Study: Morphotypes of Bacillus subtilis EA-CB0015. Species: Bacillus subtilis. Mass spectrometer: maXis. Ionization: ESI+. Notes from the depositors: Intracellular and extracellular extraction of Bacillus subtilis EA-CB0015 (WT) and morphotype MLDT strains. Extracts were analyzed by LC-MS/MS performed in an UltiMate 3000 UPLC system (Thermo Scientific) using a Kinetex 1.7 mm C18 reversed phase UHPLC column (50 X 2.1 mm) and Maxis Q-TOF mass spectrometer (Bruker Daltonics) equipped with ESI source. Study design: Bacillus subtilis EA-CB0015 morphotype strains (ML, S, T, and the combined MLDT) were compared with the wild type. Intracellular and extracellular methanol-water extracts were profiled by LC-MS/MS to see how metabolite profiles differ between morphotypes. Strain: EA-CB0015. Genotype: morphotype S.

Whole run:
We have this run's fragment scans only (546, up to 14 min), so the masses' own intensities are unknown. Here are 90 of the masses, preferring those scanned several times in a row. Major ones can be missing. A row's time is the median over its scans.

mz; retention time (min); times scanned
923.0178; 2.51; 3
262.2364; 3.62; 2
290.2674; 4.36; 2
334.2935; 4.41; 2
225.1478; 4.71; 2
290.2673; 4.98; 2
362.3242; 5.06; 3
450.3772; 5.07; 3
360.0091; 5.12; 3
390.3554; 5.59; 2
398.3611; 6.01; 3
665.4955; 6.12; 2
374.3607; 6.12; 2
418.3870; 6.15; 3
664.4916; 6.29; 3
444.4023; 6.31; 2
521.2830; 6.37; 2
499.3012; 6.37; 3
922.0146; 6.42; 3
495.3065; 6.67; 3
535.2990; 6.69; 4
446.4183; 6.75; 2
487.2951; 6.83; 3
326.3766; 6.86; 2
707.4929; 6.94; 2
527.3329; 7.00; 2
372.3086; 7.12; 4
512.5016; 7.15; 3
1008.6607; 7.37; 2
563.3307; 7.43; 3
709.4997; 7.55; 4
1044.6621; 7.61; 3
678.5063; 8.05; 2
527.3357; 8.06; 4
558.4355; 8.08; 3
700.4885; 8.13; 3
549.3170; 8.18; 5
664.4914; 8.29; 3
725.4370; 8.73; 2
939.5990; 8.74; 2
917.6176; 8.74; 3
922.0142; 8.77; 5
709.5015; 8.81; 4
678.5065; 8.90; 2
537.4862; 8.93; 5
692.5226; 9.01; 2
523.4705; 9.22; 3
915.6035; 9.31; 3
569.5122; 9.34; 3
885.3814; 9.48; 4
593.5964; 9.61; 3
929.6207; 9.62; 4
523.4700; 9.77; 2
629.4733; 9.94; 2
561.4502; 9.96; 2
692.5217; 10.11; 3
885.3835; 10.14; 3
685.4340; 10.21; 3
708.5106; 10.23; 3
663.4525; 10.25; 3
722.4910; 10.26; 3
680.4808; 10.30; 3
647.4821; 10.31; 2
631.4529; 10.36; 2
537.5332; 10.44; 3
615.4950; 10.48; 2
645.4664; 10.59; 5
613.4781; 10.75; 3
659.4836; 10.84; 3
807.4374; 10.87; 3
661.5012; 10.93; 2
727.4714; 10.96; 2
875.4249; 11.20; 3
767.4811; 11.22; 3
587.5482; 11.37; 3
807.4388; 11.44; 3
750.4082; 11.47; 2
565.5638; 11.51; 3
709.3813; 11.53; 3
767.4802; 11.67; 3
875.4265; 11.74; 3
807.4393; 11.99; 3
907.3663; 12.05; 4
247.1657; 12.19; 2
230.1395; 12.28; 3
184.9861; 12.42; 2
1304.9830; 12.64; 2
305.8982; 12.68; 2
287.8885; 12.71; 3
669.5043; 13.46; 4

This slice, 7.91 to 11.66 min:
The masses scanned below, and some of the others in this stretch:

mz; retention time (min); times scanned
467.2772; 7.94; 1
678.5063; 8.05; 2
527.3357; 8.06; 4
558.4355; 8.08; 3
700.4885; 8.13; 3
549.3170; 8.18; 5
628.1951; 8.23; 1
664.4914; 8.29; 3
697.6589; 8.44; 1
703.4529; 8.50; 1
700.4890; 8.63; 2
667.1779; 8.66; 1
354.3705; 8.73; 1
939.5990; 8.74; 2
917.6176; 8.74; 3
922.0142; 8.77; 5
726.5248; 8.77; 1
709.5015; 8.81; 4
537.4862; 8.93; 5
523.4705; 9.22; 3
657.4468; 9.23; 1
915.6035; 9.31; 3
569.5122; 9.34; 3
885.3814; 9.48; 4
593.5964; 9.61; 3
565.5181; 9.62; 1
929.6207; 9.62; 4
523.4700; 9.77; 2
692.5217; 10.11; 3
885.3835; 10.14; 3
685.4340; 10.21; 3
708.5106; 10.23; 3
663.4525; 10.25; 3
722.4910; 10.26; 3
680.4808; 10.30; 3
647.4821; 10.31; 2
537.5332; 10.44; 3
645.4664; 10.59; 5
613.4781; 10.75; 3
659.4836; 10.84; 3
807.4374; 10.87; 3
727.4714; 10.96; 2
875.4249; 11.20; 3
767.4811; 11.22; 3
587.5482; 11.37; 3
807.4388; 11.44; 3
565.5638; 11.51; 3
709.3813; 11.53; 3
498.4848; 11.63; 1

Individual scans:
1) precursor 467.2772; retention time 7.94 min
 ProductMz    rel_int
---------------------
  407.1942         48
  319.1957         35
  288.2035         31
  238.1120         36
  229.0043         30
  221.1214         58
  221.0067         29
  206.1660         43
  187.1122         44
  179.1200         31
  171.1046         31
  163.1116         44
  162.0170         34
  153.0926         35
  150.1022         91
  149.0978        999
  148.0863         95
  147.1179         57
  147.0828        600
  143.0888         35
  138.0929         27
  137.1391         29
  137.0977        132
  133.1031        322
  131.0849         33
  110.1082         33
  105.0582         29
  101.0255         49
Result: By mass alone: 147.1179 C11H15+, 137.0977 C9H13O+. No formula scored well. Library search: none.

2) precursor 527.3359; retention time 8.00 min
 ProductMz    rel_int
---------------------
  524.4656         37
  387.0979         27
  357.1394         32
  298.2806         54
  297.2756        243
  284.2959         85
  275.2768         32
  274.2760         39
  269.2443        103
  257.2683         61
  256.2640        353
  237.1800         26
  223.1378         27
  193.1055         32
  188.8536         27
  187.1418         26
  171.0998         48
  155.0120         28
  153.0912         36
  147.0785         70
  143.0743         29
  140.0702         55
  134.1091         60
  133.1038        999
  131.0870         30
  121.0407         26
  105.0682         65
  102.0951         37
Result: Best ion formula, uncertain: C32H47O6+. This scan alone may not settle the call. Some main peaks are unassigned, so the spectrum may be mixed.

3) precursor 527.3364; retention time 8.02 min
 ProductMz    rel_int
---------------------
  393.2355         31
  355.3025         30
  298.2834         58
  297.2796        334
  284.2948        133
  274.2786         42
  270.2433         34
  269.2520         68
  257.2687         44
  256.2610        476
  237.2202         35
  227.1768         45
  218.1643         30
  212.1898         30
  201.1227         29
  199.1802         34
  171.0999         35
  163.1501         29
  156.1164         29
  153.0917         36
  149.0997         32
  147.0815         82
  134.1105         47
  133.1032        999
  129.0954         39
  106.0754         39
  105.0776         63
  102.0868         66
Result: Best ion formula, uncertain: C32H47O6+. This scan alone may not settle the call. Some main peaks are unassigned, so the spectrum may be mixed.

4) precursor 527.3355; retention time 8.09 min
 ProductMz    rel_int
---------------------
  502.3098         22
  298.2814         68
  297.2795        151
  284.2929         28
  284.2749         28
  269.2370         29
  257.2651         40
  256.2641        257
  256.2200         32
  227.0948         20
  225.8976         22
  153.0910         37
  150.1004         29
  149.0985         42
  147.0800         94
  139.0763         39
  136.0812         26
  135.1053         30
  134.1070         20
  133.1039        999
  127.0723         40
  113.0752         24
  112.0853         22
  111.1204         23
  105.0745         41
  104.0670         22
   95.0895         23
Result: Best ion formula, uncertain: C32H47O6+. This scan alone may not settle the call. Some main peaks are unassigned, so the spectrum may be mixed.

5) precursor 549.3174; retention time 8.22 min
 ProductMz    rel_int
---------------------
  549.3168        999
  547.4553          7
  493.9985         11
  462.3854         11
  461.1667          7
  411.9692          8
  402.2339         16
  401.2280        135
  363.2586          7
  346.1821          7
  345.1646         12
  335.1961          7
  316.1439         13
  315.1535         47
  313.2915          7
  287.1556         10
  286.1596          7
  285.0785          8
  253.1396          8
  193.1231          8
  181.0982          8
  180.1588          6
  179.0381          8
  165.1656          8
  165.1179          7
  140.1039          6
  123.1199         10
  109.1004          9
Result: Best ion formula, uncertain: C32H46NaO6+. This ion alone may not settle the call. Confidence 0.58.
Assigned peaks: 165.1656 = C12H21+; 193.1231 = C12H17O2+; 253.1396 = C12H22NaO4+; 285.0785 = C16H13O5+; 313.2915 = C23H37+; 335.1961 = C21H28NaO2+; 549.3168 = precursor

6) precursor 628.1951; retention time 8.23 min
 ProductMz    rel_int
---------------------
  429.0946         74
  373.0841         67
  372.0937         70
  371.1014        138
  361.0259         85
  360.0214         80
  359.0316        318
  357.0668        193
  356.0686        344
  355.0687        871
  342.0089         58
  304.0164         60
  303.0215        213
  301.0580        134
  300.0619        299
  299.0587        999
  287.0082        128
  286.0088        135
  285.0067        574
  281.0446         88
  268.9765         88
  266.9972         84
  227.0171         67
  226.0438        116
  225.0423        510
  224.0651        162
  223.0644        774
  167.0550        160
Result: Reads as siloxane background ion. Confidence 0.95.

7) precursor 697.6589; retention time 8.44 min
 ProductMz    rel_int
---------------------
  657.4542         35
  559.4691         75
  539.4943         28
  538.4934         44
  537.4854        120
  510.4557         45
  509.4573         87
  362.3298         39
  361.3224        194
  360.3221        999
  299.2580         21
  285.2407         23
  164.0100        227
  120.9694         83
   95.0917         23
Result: Best ion formula, uncertain: C44H86N2NaO2+. This ion alone may not settle the call. Confidence 0.84.
Assigned peaks: 360.3221 = C22H43NNaO+; 538.4934 = C35H65NNaO+

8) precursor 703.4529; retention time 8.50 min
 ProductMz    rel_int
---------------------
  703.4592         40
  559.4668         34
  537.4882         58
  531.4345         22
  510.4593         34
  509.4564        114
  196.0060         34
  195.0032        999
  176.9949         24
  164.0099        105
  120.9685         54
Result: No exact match. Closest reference: PG 32:0 ([M+Na]+ 745.4990), shifted by -42.0470 (-C3H6). Likely C35H69O10P, observed as [M+Na]+. Treat the relationship as a lead only.
Assigned peaks: 195.0032 = C3H9NaO6P+; 703.4592 = precursor

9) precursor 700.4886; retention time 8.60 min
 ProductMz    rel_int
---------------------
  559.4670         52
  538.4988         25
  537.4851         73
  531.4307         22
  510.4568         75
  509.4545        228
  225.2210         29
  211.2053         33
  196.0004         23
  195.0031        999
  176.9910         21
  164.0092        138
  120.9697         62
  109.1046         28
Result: A weak lead: PE 31:0, C36H72NO8P, [M+Na]+. This ion alone may not settle the call. Confidence 0.57.
Assigned peaks: 120.9697 = C2H2O4P+; 164.0092 = C2H8NNaO4P+; 195.0031 = C3H9NaO6P+

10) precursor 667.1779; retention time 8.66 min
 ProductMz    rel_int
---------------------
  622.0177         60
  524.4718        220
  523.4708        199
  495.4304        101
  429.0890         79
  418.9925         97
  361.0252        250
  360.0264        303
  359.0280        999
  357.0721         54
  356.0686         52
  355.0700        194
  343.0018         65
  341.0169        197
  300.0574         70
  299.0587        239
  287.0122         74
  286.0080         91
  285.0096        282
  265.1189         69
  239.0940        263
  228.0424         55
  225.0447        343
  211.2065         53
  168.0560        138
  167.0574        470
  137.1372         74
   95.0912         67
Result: Reads as siloxane background ion. Confidence 0.95.

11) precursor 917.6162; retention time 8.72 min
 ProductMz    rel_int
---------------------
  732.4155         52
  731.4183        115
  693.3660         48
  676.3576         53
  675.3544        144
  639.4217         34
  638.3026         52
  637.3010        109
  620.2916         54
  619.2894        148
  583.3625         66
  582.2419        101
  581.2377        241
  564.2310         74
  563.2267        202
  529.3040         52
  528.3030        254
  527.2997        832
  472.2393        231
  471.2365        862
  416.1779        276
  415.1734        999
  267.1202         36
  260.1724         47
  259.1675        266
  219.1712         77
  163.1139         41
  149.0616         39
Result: Tentatively CC(C)(C)c1cc(CCC(=O)OCC(CO)(COC(=O)CCc2cc(C(C)(C)C)c(O)c(C(C)(C)C)c2)COC(=O)CCc2cc(C(C)(C)C)c(O)c(C(C)(C)C)c2)cc(C(C)(C)C)c1O (C56H84O10, [M+H]+). This scan alone may not settle the call. Confidence 0.68.
Assigned peaks: 527.2997 = C31H43O7+; 563.2267 = C32H35O9+; 581.2377 = C32H37O10+; 583.3625 = C35H51O7+; 619.2894 = C36H43O9+; 637.3010 = C36H45O10+; 675.3544 = C40H51O9+; 693.3660 = C40H53O10+; 731.4183 = C44H59O9+
Structure candidates for C56H84O10 [M+H]+, most likely first: CC(C)(C)c1cc(CCC(=O)OCC(CO)(COC(=O)CCc2cc(C(C)(C)C)c(O)c(C(C)(C)C)c2)COC(=O)CCc2cc(C(C)(C)C)c(O)c(C(C)(C)C)c2)cc(C(C)(C)C)c1O (0.68); not listed (0.32)

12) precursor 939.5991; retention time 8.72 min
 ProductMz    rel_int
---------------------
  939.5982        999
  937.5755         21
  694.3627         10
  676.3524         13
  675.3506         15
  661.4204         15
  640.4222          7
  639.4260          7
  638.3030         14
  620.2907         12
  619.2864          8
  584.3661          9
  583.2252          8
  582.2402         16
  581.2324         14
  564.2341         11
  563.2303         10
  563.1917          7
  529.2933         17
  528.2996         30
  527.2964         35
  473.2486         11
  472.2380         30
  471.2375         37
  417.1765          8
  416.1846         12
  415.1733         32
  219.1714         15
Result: Appears at about the same time as scan 11, and the two masses fit one molecule, C56H84O10, as [M+H]+ there and [M+Na]+ here. The ion is then C56H84NaO10+.
Assigned peaks: 219.1714 = C13H24NaO+; 527.2964 = C29H44NaO7+; 581.2324 = C30H38NaO10+; 661.4204 = C43H58NaO4+; 939.5982 = precursor
Structure candidates for C56H84O10 [M+Na]+, most likely first: CC(C)(C)c1cc(CCC(=O)OCC(CO)(COC(=O)CCc2cc(C(C)(C)C)c(O)c(C(C)(C)C)c2)COC(=O)CCc2cc(C(C)(C)C)c(O)c(C(C)(C)C)c2)cc(C(C)(C)C)c1O (0.38); not listed (0.62)

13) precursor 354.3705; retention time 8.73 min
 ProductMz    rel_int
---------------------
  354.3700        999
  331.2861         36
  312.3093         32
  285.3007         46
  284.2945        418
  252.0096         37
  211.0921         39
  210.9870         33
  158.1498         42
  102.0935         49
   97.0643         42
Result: Ranked ion formulas (unconfirmed): C23H48NO+, score 0.36. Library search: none.

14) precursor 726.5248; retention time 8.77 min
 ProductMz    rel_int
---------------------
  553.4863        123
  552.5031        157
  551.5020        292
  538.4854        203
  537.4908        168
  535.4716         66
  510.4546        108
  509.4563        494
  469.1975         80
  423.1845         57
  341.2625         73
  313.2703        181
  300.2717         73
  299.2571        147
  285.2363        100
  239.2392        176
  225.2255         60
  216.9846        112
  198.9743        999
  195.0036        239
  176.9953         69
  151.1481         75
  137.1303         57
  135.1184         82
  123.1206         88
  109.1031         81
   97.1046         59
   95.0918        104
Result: Best ion formula, uncertain: C37H77NO10P+. This ion alone may not settle the call. Confidence 0.69.
Assigned peaks: 135.1184 = C10H15+; 151.1481 = C11H19+; 176.9953 = C5H6O5P+; 239.2392 = C16H31O+; 299.2571 = C18H35O3+; 300.2717 = C21H34N+; 509.4563 = C32H61O4+; 510.4546 = C31H60NO4+; 535.4716 = C34H63O4+; 537.4908 = C34H65O4+; 538.4854 = C33H64NO4+; 551.5020 = C35H67O4+; 552.5031 = C34H66NO4+; 553.4863 = C34H65O5+

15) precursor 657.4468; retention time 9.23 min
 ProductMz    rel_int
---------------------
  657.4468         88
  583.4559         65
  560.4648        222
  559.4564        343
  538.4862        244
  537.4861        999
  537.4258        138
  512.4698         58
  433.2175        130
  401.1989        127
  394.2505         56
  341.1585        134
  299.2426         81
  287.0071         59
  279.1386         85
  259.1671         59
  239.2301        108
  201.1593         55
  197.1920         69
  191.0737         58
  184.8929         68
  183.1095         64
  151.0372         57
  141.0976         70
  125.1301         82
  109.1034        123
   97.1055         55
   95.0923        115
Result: A weak lead: PA 31:0, C34H67O8P, [M+Na]+.

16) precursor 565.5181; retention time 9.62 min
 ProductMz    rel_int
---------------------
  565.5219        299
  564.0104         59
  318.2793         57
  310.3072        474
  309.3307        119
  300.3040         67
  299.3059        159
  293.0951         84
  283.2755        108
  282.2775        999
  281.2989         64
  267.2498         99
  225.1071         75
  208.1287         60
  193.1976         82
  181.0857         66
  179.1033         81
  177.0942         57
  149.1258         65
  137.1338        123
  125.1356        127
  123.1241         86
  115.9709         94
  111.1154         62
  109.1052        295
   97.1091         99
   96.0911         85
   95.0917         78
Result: Best ion formula, uncertain: C36H69O4+. This ion alone may not settle the call. Some main peaks are unassigned, so the spectrum may be mixed.

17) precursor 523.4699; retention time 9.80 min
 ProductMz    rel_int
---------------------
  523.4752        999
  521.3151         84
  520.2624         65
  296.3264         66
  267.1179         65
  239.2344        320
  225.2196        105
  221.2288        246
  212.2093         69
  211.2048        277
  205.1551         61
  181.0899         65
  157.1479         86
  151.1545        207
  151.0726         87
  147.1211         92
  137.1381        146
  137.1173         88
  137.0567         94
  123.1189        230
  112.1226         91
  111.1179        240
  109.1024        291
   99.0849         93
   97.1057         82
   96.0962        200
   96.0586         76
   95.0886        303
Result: By mass alone: 111.1179 C8H15+, 109.1024 C8H13+. No formula scored well. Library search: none.

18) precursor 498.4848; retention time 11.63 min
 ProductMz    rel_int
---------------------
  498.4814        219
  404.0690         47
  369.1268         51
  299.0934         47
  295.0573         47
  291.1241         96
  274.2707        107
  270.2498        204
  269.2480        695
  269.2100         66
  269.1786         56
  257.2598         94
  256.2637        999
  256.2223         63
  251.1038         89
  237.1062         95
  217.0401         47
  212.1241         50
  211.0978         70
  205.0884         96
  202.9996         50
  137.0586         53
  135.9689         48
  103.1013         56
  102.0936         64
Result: Ranked ion formulas (unconfirmed): C31H64NO3+, score 0.35. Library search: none.

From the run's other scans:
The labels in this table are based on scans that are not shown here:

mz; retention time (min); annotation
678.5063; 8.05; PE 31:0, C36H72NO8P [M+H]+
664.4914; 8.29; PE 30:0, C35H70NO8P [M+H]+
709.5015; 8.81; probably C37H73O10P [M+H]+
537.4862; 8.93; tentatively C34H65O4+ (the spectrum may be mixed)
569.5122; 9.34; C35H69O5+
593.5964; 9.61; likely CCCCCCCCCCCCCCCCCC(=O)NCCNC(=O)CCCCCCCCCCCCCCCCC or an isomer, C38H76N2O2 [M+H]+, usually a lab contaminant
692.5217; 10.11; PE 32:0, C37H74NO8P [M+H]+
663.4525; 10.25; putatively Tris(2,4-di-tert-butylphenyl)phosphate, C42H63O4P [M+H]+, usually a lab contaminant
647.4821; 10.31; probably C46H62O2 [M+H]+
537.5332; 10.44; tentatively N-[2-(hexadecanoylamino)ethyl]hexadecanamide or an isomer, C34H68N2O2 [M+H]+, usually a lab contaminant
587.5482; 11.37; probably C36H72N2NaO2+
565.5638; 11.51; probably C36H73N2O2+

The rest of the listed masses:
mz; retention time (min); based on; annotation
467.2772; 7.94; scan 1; unknown
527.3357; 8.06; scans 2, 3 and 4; tentatively C32H47O6+ (the spectrum may be mixed)
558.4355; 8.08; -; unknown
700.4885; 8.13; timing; probably [M+Na]+ of the molecule that gives 678.5063 (PE 31:0)
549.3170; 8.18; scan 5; tentatively C32H46NaO6+
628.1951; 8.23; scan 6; probably a siloxane background ion
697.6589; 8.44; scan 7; tentatively C44H86N2NaO2+
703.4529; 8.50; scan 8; probably C35H69O10P [M+Na]+
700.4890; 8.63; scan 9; tentatively PE 31:0, C36H72NO8P [M+Na]+
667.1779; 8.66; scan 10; probably a siloxane background ion
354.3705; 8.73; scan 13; unknown
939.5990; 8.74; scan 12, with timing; probably [M+Na]+ of the molecule that gives 917.6176 (C56H84O10), usually a lab contaminant
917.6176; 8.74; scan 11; tentatively CC(C)(C)c1cc(CCC(=O)OCC(CO)(COC(=O)CCc2cc(C(C)(C)C)c(O)c(C(C)(C)C)c2)COC(=O)CCc2cc(C(C)(C)C)c(O)c(C(C)(C)C)c2)cc(C(C)(C)C)c1O, C56H84O10 [M+H]+, usually a lab contaminant
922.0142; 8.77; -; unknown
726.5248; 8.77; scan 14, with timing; probably [M+NH4]+ of the molecule that gives 709.5015 (C37H73O10P)
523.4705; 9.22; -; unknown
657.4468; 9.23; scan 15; tentatively PA 31:0, C34H67O8P [M+Na]+
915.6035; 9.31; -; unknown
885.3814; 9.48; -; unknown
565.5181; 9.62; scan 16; tentatively C36H69O4+ (the spectrum may be mixed)
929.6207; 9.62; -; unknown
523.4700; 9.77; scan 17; unknown
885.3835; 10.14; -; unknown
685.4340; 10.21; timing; probably [M+Na]+ of the molecule that gives 663.4525 (putatively Tris(2,4-di-tert-butylphenyl)phosphate), usually a lab contaminant
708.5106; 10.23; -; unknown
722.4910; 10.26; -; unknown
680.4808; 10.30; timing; probably [M+NH4]+ of the molecule that gives 663.4525 (putatively Tris(2,4-di-tert-butylphenyl)phosphate), usually a lab contaminant
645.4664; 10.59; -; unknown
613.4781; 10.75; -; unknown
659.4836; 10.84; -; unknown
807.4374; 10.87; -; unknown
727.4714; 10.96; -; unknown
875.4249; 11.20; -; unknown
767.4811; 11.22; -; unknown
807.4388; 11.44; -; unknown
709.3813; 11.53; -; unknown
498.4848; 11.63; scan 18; unknown

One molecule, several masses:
- At 8.05 min, 2 masses probably come from one molecule, PE 31:0 (C36H72NO8P): 678.5063 [M+H]+ and 700.4885 [M+Na]+.
- At 8.74 min, 2 masses probably come from one molecule, tentatively CC(C)(C)c1cc(CCC(=O)OCC(CO)(COC(=O)CCc2cc(C(C)(C)C)c(O)c(C(C)(C)C)c2)COC(=O)CCc2cc(C(C)(C)C)c(O)c(C(C)(C)C)c2)cc(C(C)(C)C)c1O (C56H84O10), usually a lab contaminant: 917.6176 [M+H]+ and 939.5990 [M+Na]+.
- At 8.81 min, 2 masses probably come from one molecule, C37H73O10P: 709.5015 [M+H]+ and 726.5248 [M+NH4]+.
- At 10.25 min, 3 masses probably come from one molecule, putatively Tris(2,4-di-tert-butylphenyl)phosphate (C42H63O4P), usually a lab contaminant: 663.4525 [M+H]+, 685.4340 [M+Na]+ and 680.4808 [M+NH4]+.